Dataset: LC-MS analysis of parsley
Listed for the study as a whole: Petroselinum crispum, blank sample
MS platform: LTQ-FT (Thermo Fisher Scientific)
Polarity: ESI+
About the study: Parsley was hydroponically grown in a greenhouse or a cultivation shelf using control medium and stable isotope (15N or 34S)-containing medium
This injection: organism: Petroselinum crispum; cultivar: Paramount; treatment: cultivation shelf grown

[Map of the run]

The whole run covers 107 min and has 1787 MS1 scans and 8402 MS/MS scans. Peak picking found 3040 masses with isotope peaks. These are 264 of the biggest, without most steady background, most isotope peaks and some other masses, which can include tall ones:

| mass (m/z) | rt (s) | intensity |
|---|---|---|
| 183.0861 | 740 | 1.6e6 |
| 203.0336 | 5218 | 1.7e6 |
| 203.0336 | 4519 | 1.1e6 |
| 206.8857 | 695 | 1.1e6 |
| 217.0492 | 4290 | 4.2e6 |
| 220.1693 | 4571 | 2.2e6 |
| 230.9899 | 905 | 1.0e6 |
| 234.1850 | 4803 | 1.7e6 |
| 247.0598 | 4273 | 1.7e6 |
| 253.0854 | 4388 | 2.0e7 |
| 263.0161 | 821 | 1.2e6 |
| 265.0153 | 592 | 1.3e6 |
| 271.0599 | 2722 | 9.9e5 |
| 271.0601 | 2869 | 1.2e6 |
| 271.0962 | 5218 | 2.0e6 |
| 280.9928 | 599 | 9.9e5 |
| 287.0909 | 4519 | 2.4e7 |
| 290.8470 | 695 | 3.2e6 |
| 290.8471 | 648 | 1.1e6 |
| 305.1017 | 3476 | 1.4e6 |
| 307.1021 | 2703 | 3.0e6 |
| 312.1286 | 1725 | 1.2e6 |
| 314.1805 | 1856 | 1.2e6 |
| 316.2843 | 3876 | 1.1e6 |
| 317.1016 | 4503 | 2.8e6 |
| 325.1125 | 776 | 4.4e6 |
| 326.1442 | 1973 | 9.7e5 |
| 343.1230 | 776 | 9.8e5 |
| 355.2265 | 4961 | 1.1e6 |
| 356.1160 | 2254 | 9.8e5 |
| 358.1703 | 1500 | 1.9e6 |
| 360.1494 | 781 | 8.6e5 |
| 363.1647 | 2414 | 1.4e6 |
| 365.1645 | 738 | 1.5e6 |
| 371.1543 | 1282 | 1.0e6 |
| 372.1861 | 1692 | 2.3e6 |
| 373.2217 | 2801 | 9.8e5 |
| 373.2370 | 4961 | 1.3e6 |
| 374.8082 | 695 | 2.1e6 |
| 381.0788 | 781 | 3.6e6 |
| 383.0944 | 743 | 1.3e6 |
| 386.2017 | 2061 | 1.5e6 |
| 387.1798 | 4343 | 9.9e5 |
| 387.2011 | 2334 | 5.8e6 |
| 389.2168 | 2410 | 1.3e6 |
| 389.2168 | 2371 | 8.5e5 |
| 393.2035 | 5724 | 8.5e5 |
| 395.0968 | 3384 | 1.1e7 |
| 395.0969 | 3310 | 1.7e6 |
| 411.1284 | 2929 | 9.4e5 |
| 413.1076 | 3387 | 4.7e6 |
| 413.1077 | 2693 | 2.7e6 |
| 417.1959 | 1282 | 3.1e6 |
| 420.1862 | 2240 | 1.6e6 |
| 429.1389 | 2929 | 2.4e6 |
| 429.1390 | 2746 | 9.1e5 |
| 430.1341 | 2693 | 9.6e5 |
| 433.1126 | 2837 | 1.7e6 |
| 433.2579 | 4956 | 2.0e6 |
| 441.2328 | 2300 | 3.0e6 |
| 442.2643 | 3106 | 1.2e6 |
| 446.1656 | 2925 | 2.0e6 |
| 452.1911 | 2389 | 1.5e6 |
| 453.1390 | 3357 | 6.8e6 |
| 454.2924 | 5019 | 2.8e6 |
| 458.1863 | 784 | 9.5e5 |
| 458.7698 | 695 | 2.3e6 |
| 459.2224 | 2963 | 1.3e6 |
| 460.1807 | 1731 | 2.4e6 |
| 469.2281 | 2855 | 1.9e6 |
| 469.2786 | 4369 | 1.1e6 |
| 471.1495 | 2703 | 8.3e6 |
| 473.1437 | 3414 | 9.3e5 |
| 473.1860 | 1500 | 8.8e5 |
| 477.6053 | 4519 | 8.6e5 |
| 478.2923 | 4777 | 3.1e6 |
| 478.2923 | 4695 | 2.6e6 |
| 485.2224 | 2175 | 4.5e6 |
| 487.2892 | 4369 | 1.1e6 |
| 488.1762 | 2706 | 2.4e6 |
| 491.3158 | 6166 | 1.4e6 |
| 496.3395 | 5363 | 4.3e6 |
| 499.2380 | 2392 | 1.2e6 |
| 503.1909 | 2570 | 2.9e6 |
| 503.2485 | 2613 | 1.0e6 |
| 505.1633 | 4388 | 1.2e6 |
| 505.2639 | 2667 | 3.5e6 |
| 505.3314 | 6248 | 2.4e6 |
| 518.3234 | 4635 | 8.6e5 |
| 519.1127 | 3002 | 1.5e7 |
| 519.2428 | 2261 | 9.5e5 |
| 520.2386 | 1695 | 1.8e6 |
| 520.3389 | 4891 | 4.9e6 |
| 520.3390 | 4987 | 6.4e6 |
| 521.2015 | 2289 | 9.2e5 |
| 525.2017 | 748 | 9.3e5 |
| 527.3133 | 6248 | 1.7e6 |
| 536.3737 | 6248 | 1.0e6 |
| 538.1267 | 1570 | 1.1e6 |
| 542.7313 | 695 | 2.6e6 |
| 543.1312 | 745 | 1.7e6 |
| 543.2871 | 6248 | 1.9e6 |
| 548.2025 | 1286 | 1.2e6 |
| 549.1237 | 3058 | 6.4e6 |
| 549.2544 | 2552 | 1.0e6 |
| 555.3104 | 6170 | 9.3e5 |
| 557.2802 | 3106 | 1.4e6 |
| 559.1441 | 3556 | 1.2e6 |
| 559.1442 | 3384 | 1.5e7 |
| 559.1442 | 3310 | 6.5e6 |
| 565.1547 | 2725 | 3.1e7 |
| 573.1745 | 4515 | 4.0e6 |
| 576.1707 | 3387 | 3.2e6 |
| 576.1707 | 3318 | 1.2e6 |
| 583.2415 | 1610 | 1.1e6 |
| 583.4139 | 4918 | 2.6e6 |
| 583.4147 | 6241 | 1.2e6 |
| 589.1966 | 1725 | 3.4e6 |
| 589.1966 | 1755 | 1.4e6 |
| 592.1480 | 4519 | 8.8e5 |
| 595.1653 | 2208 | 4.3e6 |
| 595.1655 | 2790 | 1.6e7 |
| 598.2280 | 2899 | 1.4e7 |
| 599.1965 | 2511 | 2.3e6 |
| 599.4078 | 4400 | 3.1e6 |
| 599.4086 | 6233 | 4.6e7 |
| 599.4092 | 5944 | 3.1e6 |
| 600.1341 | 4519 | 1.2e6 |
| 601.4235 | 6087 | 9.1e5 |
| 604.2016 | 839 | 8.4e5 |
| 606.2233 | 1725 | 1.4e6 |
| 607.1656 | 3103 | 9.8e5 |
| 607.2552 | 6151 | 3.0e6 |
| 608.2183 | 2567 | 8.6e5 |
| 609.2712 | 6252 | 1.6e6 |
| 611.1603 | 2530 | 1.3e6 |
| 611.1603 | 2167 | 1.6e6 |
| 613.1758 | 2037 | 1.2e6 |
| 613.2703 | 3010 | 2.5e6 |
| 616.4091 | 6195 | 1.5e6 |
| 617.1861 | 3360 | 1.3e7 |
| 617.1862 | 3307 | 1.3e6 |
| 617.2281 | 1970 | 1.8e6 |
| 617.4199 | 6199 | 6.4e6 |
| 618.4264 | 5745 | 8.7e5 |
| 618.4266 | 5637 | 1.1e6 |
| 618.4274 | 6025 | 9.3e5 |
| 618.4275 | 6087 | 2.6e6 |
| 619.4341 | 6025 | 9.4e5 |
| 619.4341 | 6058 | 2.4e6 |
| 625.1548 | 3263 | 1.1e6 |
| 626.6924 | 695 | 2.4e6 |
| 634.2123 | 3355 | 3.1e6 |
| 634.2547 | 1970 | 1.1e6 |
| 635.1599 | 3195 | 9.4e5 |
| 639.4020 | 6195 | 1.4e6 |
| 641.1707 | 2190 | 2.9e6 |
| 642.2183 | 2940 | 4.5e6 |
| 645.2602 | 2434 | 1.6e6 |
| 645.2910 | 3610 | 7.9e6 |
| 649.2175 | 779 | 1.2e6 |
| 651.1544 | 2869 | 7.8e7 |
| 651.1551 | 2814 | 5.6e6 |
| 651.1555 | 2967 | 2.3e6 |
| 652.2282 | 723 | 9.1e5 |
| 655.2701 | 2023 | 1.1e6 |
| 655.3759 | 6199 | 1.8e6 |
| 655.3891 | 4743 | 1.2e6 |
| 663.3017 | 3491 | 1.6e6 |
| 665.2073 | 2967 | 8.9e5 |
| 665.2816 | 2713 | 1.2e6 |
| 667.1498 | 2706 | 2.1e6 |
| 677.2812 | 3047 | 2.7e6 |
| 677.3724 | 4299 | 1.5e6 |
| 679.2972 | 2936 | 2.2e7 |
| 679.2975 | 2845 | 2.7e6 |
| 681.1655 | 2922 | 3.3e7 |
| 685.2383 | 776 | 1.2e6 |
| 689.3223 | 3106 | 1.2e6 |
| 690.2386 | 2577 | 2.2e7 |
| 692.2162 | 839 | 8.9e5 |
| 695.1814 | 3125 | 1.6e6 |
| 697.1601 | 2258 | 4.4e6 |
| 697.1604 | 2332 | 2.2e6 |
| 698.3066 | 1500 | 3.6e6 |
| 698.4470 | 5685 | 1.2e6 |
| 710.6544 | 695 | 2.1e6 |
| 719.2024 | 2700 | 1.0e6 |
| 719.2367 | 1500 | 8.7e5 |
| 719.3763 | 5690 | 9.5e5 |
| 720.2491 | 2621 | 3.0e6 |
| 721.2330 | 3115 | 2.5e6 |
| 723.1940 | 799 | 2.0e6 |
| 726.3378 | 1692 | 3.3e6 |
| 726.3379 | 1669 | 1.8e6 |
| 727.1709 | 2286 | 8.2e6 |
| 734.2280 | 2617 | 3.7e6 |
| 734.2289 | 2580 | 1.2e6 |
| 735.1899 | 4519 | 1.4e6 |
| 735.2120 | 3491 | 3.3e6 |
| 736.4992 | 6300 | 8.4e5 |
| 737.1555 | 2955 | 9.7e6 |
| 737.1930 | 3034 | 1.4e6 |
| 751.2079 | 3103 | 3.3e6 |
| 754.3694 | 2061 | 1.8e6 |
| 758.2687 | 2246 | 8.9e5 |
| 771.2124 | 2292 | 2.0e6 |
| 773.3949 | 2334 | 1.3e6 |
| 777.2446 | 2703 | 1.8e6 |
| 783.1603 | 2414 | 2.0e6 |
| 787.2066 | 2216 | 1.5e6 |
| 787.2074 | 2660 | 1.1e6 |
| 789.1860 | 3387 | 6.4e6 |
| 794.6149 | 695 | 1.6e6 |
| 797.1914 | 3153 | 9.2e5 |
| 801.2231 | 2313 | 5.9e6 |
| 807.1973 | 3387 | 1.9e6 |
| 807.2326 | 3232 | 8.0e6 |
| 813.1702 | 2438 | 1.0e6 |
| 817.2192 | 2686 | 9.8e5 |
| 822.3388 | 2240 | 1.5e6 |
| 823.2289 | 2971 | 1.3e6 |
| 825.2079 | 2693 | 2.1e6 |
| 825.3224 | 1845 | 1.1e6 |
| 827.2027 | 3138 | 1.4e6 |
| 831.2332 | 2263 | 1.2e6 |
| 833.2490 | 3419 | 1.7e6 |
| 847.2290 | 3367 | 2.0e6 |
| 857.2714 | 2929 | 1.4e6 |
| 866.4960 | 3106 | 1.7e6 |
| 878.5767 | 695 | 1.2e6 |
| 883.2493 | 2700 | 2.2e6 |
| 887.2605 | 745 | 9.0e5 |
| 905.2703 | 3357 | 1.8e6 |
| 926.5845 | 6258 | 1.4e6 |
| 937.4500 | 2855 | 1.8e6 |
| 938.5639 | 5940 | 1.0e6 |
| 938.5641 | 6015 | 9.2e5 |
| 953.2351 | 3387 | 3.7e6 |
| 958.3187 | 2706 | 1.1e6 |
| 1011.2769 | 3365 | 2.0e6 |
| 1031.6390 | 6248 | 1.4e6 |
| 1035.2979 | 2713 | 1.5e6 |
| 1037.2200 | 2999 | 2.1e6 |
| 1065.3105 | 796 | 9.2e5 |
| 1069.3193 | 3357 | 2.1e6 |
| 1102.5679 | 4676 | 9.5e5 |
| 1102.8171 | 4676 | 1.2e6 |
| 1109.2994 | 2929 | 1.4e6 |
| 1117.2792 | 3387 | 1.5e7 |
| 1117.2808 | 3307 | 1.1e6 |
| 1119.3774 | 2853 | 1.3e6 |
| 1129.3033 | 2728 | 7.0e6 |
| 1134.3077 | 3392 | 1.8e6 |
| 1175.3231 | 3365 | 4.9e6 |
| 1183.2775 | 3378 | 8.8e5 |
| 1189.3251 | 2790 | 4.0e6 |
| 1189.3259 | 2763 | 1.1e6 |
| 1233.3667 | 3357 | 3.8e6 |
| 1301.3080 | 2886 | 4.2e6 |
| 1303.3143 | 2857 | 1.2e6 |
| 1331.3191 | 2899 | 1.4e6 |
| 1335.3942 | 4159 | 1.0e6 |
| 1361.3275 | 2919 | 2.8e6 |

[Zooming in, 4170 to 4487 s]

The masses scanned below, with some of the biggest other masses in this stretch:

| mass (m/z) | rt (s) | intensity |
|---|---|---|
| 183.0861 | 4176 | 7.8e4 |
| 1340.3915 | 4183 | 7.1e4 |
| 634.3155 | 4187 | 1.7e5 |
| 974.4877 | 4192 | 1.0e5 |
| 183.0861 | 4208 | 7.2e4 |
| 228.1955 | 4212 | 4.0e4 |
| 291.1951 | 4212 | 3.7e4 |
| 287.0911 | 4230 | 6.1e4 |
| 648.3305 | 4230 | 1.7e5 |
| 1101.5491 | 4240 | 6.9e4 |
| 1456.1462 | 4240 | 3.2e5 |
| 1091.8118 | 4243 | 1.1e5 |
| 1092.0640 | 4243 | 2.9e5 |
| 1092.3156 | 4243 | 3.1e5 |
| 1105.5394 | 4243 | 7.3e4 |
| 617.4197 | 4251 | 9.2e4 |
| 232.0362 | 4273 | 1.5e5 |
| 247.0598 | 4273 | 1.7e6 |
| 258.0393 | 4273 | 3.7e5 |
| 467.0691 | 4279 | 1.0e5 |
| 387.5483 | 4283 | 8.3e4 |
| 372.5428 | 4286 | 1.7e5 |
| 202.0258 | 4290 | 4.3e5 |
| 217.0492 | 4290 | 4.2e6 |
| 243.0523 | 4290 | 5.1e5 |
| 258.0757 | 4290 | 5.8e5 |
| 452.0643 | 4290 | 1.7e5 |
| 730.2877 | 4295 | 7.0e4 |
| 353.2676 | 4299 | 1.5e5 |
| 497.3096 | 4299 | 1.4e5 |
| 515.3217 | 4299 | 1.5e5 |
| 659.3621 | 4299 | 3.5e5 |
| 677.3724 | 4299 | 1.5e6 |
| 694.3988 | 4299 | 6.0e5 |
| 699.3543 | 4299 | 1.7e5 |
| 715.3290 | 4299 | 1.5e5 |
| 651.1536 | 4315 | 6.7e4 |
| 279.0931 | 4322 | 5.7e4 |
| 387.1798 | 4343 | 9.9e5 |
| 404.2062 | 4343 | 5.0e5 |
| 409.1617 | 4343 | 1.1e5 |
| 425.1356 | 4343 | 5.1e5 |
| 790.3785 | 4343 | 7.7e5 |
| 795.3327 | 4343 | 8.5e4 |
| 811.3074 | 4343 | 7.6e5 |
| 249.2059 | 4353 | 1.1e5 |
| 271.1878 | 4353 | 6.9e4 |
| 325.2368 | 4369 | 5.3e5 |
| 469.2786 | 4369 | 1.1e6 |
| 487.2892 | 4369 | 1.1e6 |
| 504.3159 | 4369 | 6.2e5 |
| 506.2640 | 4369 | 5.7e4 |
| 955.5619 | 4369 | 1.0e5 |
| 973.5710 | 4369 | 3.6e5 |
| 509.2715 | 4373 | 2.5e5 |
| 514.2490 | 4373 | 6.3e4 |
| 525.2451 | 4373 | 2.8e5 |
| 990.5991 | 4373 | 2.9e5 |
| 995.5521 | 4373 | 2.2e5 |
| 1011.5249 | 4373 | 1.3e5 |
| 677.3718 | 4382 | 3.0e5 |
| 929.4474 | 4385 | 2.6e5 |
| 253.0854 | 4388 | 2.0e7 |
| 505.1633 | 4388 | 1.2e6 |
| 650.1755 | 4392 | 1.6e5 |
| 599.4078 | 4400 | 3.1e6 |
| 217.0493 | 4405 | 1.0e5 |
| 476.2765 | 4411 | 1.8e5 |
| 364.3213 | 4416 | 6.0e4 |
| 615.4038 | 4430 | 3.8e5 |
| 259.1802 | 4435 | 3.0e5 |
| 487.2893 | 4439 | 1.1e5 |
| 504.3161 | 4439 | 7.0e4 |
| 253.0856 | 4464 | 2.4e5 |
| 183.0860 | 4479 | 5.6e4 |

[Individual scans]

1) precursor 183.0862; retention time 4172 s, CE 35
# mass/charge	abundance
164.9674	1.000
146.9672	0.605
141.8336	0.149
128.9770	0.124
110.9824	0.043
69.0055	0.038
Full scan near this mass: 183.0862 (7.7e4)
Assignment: Best ion formula, uncertain: C6H15O6+. Much of the strong signal is not assigned to this ion.

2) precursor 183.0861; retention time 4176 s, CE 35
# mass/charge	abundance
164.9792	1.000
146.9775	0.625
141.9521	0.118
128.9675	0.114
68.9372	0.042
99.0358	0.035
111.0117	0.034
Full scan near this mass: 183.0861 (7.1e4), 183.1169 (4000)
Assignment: Best ion formula, uncertain: C6H15O6+. This scan alone may not settle the call. Much of the strong signal is not assigned to this ion.

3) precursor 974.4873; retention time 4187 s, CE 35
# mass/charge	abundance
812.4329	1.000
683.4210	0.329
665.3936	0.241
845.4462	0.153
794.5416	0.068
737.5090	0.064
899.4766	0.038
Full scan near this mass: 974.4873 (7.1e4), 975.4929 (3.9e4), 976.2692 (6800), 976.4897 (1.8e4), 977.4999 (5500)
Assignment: Mass differences fit C5H7NO3 to 845.4462, C6H10O5 to 812.4329. No confident formula. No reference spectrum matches.

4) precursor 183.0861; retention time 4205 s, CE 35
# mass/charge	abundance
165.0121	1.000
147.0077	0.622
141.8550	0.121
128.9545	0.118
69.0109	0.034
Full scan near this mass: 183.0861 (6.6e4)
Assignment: Best ion formula, uncertain: C6H15O6+. Much of the strong signal is not assigned to this ion.

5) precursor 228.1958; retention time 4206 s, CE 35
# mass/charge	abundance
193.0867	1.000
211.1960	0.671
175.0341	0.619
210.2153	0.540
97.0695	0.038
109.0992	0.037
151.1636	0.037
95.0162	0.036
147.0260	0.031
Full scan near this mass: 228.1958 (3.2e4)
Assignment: Best ion formula, uncertain: C13H26NO2+. Much of the strong signal is not assigned to this ion.

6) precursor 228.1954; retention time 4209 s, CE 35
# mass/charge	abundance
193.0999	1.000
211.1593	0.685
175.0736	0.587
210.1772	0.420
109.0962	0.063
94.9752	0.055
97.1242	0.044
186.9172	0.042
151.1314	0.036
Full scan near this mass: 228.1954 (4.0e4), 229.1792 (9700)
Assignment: Best ion formula, uncertain: C13H26NO2+. This scan alone may not settle the call. Much of the strong signal is not assigned to this ion.

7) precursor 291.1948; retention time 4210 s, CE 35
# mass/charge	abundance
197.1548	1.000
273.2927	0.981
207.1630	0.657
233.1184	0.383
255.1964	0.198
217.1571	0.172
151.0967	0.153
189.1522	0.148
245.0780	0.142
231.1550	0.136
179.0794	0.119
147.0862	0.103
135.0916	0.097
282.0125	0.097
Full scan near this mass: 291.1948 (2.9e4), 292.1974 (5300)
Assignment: No confident formula. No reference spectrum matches.

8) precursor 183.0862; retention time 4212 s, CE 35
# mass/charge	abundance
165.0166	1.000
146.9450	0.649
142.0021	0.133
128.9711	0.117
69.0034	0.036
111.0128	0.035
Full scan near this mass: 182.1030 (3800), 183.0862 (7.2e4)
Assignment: Best ion formula, uncertain: C6H15O6+. Much of the strong signal is not assigned to this ion.

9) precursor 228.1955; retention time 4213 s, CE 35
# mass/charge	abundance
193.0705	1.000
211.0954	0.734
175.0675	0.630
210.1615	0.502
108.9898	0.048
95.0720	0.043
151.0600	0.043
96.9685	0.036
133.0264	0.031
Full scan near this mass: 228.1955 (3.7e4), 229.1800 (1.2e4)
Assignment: Best ion formula, uncertain: C13H26NO2+. This scan alone may not settle the call. Much of the strong signal is not assigned to this ion.

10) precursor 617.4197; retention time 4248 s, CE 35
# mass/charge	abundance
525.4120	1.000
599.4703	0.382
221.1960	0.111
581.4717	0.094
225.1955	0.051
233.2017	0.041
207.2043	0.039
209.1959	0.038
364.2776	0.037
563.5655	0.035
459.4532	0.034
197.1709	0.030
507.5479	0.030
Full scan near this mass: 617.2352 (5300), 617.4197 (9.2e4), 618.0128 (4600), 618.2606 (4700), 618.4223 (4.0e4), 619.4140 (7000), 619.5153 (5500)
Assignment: Best ion formula, uncertain: C40H57O5+.

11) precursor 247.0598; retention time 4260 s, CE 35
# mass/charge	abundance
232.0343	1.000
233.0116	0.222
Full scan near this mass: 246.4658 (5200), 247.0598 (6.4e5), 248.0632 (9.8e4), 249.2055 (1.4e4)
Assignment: Ion formula C13H11O5+; adduct and structure open. This scan alone may not settle the call. Much of the strong signal is not assigned to this ion.

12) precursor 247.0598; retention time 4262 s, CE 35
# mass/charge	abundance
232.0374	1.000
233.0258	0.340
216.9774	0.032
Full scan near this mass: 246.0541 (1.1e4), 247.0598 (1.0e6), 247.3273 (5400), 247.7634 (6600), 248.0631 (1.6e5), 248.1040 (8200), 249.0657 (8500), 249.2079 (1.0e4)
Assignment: [M+H]+ of C13H10O5; a weak lead is Isopimpinellin, COc1c2ccoc2c(OC)c2oc(=O)ccc12 or something close to it. This scan alone may not settle the call. (p = 0.58).
Peak formulas, by exact mass:
- 232.0374 C12H8O5+•
Chance of each structure for C13H10O5 [M+H]+:
- 0.48 Isopimpinellin, COc1c2ccoc2c(OC)c2oc(=O)ccc12
- 0.07 5,6-dimethoxyfuro[2,3-h]chromen-2-one, COc1c(OC)c2occc2c2oc(=O)ccc12
- 0.05 4,9-dimethoxyfuro[3,2-g]chromen-5-one, COc1c2occc2c(OC)c2c(=O)ccoc12
- 0.04 4,9-dimethoxyfuro[2,3-g]chromen-6-one, COc1c2ccc(=O)oc2c(OC)c2ccoc12
- 0.04 3,4-dimethoxyfuro[3,2-g]chromen-7-one, COc1coc2cc3oc(=O)ccc3c(OC)c12
- 0.32 other

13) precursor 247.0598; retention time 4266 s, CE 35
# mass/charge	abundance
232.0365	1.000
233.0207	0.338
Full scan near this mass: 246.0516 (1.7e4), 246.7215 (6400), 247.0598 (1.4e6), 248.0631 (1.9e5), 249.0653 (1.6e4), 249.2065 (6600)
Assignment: [M+H]+ of C13H10O5; a weak lead is Isopimpinellin, COc1c2ccoc2c(OC)c2oc(=O)ccc12 or something close to it. This scan alone may not settle the call. (p = 0.58).
Peak formulas, by exact mass:
- 232.0365 C12H8O5+•
Chance of each structure for C13H10O5 [M+H]+:
- 0.48 Isopimpinellin, COc1c2ccoc2c(OC)c2oc(=O)ccc12
- 0.07 5,6-dimethoxyfuro[2,3-h]chromen-2-one, COc1c(OC)c2occc2c2oc(=O)ccc12
- 0.05 4,9-dimethoxyfuro[3,2-g]chromen-5-one, COc1c2occc2c(OC)c2c(=O)ccoc12
- 0.04 4,9-dimethoxyfuro[2,3-g]chromen-6-one, COc1c2ccc(=O)oc2c(OC)c2ccoc12
- 0.04 3,4-dimethoxyfuro[3,2-g]chromen-7-one, COc1coc2cc3oc(=O)ccc3c(OC)c12
- 0.32 other

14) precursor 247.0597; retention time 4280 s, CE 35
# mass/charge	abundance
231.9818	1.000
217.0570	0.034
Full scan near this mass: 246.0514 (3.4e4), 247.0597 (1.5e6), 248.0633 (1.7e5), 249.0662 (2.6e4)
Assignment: Ion formula C13H11O5+; adduct and structure open. This scan alone may not settle the call. Much of the strong signal is not assigned to this ion.

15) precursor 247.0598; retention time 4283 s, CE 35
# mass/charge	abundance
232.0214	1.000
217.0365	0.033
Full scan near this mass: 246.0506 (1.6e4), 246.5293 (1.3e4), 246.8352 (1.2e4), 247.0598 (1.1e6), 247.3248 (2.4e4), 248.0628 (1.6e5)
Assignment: Ion formula C13H11O5+; adduct and structure open. This scan alone may not settle the call. Much of the strong signal is not assigned to this ion.

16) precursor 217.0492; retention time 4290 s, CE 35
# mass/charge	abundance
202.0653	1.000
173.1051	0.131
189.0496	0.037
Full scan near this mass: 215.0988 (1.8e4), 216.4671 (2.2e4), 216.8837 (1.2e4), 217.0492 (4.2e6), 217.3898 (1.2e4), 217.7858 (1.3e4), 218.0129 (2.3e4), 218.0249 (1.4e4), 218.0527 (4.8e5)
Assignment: Best ion formula, uncertain: C12H9O4+. This scan alone may not settle the call. Much of the strong signal is not assigned to this ion.

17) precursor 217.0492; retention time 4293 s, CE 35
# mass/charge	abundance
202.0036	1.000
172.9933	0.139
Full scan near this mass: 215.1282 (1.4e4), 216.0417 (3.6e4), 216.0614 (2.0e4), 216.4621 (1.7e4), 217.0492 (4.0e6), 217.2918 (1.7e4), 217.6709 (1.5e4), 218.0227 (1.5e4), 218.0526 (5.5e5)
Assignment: Best ion formula, uncertain: C12H9O4+. This scan alone may not settle the call. Much of the strong signal is not assigned to this ion.

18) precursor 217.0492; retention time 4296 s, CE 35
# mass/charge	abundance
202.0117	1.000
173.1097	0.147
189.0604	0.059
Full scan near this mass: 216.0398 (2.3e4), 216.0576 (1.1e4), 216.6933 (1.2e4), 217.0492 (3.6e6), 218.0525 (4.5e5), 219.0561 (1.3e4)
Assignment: Best ion formula, uncertain: C12H9O4+. This scan alone may not settle the call. Much of the strong signal is not assigned to this ion.

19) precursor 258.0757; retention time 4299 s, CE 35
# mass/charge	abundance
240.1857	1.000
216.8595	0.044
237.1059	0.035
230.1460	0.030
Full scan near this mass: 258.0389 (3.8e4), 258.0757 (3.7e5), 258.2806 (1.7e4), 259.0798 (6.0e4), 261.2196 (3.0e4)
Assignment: Ion formula C14H12NO4+; adduct and structure open. This ion alone may not settle the call. Much of the strong signal is not assigned to this ion.

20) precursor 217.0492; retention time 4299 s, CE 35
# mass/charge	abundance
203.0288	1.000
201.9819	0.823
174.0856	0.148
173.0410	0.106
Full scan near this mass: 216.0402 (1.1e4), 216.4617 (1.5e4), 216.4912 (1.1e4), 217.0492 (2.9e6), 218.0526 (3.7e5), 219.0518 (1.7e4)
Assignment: Ion formula C12H9O4+; adduct and structure open. This scan alone may not settle the call. Much of the strong signal is not assigned to this ion.

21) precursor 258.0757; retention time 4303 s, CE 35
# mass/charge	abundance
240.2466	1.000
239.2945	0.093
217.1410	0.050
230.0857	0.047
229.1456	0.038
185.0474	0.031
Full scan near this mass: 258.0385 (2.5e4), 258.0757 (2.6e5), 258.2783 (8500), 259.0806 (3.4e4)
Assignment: Best ion formula, uncertain: C14H12NO4+. This ion alone may not settle the call. Much of the strong signal is not assigned to this ion.

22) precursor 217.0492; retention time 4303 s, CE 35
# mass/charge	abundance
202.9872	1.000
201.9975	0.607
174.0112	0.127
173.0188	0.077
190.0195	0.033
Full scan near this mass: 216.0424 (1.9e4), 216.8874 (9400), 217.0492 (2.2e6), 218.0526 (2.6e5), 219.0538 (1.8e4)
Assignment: Ion formula C12H9O4+; adduct and structure open. This scan alone may not settle the call. Much of the strong signal is not assigned to this ion.

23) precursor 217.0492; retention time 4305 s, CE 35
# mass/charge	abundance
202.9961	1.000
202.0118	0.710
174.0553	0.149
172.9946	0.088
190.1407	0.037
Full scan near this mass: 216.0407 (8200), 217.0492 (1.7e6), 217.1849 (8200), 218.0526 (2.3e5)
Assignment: Ion formula C12H9O4+; adduct and structure open. This scan alone may not settle the call. Much of the strong signal is not assigned to this ion.

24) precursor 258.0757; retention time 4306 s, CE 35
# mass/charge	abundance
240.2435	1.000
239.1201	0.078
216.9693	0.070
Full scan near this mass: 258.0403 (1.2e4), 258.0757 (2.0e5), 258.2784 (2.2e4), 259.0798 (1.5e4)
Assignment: Best ion formula, uncertain: C14H12NO4+. This ion alone may not settle the call. Much of the strong signal is not assigned to this ion.

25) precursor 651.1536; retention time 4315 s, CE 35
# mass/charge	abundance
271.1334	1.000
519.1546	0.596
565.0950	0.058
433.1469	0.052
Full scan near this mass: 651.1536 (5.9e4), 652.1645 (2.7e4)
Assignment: Tentative formulas, best first: C22H36O20P+, score 0.54. If right, neutral C22H35O20P, [M+H]+. If C22H36O20P+: fragment formulas: 565.0950 C21H26O16P+, 519.1546 C18H31O17+, 433.1469 C15H30O12P+, 271.1334 C17H19O3+. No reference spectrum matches.

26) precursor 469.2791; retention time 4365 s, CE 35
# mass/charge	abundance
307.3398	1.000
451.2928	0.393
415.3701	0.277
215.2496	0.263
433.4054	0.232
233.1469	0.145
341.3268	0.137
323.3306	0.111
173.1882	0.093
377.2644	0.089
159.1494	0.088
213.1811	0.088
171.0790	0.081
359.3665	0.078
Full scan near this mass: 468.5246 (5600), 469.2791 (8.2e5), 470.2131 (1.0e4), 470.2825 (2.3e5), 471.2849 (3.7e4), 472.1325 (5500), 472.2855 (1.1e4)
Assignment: No confident formula. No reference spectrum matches.

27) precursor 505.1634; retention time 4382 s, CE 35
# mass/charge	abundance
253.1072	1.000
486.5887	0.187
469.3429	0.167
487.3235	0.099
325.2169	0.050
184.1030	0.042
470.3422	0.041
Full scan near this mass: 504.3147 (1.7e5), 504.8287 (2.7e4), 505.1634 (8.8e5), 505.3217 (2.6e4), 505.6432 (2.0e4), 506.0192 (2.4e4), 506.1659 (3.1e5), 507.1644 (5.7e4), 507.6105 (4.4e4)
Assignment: Tentative formulas, best first: C24H29N2O8S+, score 0.14. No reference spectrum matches.

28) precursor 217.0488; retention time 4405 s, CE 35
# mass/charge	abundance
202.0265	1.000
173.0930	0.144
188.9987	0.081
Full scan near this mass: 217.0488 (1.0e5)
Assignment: Tentative formulas, best first: C12H9O4+, score 0.66. If right, neutral C12H8O4, [M+H]+. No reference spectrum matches.

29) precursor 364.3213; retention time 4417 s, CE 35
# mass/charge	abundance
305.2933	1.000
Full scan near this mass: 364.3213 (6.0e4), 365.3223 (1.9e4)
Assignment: Best ion formula, uncertain: C23H42NO2+. Much of the strong signal is not assigned to this ion.

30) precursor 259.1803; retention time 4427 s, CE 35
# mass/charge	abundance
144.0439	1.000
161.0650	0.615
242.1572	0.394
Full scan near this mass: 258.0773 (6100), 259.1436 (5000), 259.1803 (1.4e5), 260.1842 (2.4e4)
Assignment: Best ion formula, uncertain: C16H23N2O+.

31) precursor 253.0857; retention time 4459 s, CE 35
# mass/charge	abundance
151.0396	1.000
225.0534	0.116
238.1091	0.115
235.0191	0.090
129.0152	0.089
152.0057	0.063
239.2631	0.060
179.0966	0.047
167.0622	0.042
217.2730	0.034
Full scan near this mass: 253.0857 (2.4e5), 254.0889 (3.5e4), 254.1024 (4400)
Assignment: Best ion formula, uncertain: C16H13O3+. (p = 0.63).
Peak formulas, by exact mass:
- 151.0396 C8H7O3+

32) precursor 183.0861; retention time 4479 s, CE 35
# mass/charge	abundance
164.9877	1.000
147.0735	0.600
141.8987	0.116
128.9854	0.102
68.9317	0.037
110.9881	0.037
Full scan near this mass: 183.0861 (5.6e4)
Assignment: Best ion formula, uncertain: C6H15O6+. This scan alone may not settle the call. Much of the strong signal is not assigned to this ion.

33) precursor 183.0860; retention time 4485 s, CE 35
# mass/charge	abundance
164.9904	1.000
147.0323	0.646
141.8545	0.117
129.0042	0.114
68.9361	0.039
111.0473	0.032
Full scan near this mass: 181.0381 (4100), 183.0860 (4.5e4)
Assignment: Best ion formula, uncertain: C6H15O6+. This scan alone may not settle the call. Much of the strong signal is not assigned to this ion.

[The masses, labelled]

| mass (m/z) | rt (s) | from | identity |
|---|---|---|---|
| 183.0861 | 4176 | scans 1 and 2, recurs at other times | tentatively C6H15O6+ (the spectrum may be mixed) (perhaps background, or a peak's tail) |
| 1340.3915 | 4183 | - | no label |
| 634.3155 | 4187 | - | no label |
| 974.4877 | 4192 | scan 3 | no label |
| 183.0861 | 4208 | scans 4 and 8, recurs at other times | tentatively C6H15O6+ (the spectrum may be mixed) (perhaps background, or a peak's tail) |
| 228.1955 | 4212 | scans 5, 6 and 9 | tentatively C13H26NO2+ (the spectrum may be mixed) |
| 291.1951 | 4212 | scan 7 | no label |
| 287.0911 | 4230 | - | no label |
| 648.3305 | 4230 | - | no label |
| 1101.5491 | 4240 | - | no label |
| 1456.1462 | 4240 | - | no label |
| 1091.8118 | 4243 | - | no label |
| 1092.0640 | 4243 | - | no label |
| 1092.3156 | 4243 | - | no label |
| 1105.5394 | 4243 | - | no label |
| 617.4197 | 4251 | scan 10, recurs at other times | tentatively C40H57O5+ (perhaps background, or a peak's tail) |
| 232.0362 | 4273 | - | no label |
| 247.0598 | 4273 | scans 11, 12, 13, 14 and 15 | tentatively Isopimpinellin or an isomer, C13H10O5 [M+H]+ |
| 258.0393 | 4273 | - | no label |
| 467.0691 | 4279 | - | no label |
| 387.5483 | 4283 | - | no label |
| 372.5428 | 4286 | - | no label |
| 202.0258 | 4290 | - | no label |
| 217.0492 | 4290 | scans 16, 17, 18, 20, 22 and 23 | tentatively C12H9O4+ (the spectrum may be mixed) |
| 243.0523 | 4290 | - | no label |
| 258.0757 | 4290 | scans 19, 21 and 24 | probably C14H12NO4+ (the spectrum may be mixed) |
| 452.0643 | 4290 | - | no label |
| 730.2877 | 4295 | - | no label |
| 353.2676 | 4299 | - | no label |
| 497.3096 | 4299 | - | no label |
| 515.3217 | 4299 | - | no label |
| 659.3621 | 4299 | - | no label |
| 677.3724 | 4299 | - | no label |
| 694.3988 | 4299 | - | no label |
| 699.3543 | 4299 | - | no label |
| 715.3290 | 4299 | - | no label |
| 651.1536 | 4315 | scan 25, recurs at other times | no label (perhaps background, or a peak's tail) |
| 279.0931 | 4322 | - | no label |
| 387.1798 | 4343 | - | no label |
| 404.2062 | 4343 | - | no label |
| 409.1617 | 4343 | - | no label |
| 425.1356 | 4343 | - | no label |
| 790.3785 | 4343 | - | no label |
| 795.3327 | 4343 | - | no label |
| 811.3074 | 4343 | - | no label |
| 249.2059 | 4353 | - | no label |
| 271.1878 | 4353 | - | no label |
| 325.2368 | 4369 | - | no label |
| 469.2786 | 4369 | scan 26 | no label |
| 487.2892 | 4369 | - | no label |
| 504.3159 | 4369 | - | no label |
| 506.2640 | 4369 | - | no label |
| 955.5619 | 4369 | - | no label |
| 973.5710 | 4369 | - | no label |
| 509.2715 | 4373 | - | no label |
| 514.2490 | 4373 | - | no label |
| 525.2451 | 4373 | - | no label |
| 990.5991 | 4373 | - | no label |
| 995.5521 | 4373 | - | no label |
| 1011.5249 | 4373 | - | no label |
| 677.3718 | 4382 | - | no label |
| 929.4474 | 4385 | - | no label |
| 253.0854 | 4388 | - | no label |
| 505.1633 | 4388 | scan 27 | no label |
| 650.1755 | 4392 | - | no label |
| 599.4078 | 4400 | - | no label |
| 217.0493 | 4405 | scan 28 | no label |
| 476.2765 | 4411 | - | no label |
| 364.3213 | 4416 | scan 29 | tentatively C23H42NO2+ (the spectrum may be mixed) |
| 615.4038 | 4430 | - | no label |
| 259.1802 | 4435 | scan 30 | tentatively C16H23N2O+ |
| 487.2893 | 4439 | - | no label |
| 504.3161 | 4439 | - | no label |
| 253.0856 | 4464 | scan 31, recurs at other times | tentatively C16H13O3+ (perhaps background, or a peak's tail) |
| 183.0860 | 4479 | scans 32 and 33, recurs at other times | tentatively C6H15O6+ (the spectrum may be mixed) (perhaps background, or a peak's tail) |